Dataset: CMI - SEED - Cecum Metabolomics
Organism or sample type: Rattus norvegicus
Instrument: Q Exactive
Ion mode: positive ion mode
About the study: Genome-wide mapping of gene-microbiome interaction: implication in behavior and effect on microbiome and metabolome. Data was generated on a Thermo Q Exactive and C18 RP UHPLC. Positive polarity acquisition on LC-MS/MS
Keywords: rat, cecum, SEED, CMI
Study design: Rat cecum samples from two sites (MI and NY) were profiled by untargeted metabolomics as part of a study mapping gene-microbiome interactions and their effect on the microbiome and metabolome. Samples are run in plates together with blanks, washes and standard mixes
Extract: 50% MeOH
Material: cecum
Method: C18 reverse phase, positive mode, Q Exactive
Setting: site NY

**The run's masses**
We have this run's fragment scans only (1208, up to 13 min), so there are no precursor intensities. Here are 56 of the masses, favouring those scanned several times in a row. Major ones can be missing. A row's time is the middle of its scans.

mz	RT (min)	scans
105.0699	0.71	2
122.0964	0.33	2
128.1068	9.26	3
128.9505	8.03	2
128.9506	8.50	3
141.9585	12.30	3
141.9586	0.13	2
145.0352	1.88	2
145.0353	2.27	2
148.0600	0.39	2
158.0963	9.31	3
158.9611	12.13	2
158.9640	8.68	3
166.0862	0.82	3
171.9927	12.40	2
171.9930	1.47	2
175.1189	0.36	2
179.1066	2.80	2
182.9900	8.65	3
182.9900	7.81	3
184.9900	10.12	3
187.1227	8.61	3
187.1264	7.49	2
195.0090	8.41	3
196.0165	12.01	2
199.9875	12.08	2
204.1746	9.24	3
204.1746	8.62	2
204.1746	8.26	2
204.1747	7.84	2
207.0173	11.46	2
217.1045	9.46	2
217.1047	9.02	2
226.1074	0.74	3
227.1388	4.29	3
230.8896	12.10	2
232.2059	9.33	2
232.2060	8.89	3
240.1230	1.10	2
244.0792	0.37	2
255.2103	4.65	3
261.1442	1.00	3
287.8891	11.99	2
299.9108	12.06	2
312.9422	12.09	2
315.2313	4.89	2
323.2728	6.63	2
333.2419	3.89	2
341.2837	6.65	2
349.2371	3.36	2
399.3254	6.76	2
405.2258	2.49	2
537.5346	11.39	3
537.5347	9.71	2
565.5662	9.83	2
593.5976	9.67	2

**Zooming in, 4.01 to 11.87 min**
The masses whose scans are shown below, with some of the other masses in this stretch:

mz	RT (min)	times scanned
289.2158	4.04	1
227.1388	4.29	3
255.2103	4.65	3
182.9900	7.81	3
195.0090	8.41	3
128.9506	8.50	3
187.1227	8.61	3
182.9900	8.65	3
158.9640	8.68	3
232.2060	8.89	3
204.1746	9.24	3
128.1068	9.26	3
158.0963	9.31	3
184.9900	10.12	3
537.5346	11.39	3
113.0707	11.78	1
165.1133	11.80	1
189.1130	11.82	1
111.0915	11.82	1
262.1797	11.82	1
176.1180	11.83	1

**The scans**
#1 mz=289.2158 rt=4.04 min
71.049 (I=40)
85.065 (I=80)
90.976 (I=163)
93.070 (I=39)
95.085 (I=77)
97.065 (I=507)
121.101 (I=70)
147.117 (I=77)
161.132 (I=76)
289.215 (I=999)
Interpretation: Ion C19H29O2+, likely [M+H]+ of C19H28O2; structure open. Likely class: Steroids and steroid derivatives.
Chance of each structure for C19H28O2 [M+H]+: 0.11 CC(=O)C1(C)CCC2C(CCC3=CC(=O)CCC32C)C1C | 0.07 17beta-hydroxy-5-androsten-3-one, CC12CCC(=O)CC1=CCC1C2CCC2(C)C(O)CCC12 | 0.04 Benorterone, CC12CCC(=O)C=C1CC1C2CCC2(C)C1CCC2(C)O | 0.78 other
Fragment ions: 71.049 C4H7O+ | 85.065 C5H9O+ | 93.070 C7H9+ loss of C12H20O2 | 95.085 C7H11+ loss of C12H18O2 | 97.065 C6H9O+ loss of C13H20O | 121.101 C9H13+ loss of C10H16O2 | 147.117 C11H15+ loss of C8H14O2 | 161.132 C12H17+ loss of C7H12O2 | 289.215 precursor

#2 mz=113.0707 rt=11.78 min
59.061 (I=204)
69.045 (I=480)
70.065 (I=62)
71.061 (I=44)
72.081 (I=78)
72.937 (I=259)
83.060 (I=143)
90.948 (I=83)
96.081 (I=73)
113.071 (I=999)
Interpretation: Ion C5H9N2O+, likely [M+H]+ of C5H8N2O; structure open.
Chance of each structure for C5H8N2O [M+H]+: 0.18 OCCn1ccnc1 | 0.82 other
Fragment ions: 59.061 C2H7N2+ loss of C3H2O | 69.045 C3H5N2+ loss of C2H4O | 70.065 C4H8N+ loss of HNCO | 71.061 C3H7N2+ loss of C2H2O | 83.060 C4H7N2+ loss of CH2O | 113.071 precursor

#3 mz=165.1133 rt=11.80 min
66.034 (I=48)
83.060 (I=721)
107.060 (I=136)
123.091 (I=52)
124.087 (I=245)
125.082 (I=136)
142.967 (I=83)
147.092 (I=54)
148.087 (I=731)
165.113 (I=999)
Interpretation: Composition C8H13N4+; not identified further.
Fragment ions: 66.034 C4H4N+ loss of C4H9N3 | 83.060 C4H7N2+ loss of C4H6N2 | 107.060 C6H7N2+ loss of C2H6N2 | 123.091 C7H11N2+ loss of CH2N2 | 124.087 C6H10N3+ loss of C2H3N | 125.082 C5H9N4+ loss of C3H4 | 148.087 C8H10N3+ loss of NH3 | 165.113 precursor

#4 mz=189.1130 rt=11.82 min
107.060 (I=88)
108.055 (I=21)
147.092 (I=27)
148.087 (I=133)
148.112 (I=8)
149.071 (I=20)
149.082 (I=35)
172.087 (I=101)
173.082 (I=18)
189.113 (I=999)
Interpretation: Composition C10H13N4+; not identified further.
Fragment ions: 107.060 C6H7N2+ loss of C4H6N2 | 108.055 C5H6N3+ loss of C5H7N | 147.092 C9H11N2+ loss of CH2N2 | 148.087 C8H10N3+ loss of C2H3N | 149.082 C7H9N4+ loss of C3H4 | 172.087 C10H10N3+ loss of NH3 | 173.082 C9H9N4+ loss of CH4 | 189.113 precursor

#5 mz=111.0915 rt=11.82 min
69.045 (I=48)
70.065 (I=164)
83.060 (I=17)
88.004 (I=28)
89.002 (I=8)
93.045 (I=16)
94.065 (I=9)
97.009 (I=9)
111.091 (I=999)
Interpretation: Composition C6H11N2+; not identified further.
Fragment ions: 69.045 C3H5N2+ loss of C3H6 | 70.065 C4H8N+ loss of C2H3N | 83.060 C4H7N2+ loss of C2H4 | 94.065 C6H8N+ loss of NH3 | 111.091 precursor

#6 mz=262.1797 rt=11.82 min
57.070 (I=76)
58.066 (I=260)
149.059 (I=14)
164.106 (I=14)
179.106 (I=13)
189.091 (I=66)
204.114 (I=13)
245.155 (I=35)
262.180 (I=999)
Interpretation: Composition C16H24NO2+; not identified further.
Fragment ions: 57.070 C4H9+ | 58.066 C3H8N+ | 149.059 C9H9O2+ loss of C7H15N | 164.106 C10H14NO+ loss of C6H10O | 179.106 C11H15O2+ loss of C5H9N | 189.091 C12H13O2+ loss of C4H11N | 245.155 C16H21O2+ loss of NH3 | 262.180 precursor

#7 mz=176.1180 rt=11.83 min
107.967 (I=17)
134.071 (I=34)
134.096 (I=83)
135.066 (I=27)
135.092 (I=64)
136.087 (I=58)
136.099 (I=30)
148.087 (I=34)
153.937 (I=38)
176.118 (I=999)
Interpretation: Best ion formula, uncertain: C10H14N3+.
Fragment ions: 134.071 C7H8N3+ loss of C3H6 | 134.096 C9H12N+ loss of CH2N2 | 135.092 C8H11N2+ loss of C2H3N | 136.087 C7H10N3+ loss of C3H4 | 136.099 C8H12N2+• | 148.087 C8H10N3+ loss of C2H4 | 176.118 precursor

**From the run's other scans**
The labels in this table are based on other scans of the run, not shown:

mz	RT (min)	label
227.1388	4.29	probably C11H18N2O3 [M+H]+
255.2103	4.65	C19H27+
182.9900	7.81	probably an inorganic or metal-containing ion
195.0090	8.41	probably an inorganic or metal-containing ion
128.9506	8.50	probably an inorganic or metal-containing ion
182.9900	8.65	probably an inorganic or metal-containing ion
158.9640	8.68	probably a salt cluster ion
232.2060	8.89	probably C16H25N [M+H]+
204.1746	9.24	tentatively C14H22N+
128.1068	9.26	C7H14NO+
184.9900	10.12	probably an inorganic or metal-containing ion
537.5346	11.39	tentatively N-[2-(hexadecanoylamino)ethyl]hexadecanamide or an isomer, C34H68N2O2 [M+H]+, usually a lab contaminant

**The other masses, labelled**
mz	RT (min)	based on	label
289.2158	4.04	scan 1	probably C19H28O2 [M+H]+
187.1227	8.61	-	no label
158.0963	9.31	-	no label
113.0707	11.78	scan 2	probably C5H8N2O [M+H]+
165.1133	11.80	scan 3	C8H13N4+
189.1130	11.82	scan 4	C10H13N4+
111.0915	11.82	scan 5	C6H11N2+
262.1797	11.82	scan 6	C16H24NO2+
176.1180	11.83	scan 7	tentatively C10H14N3+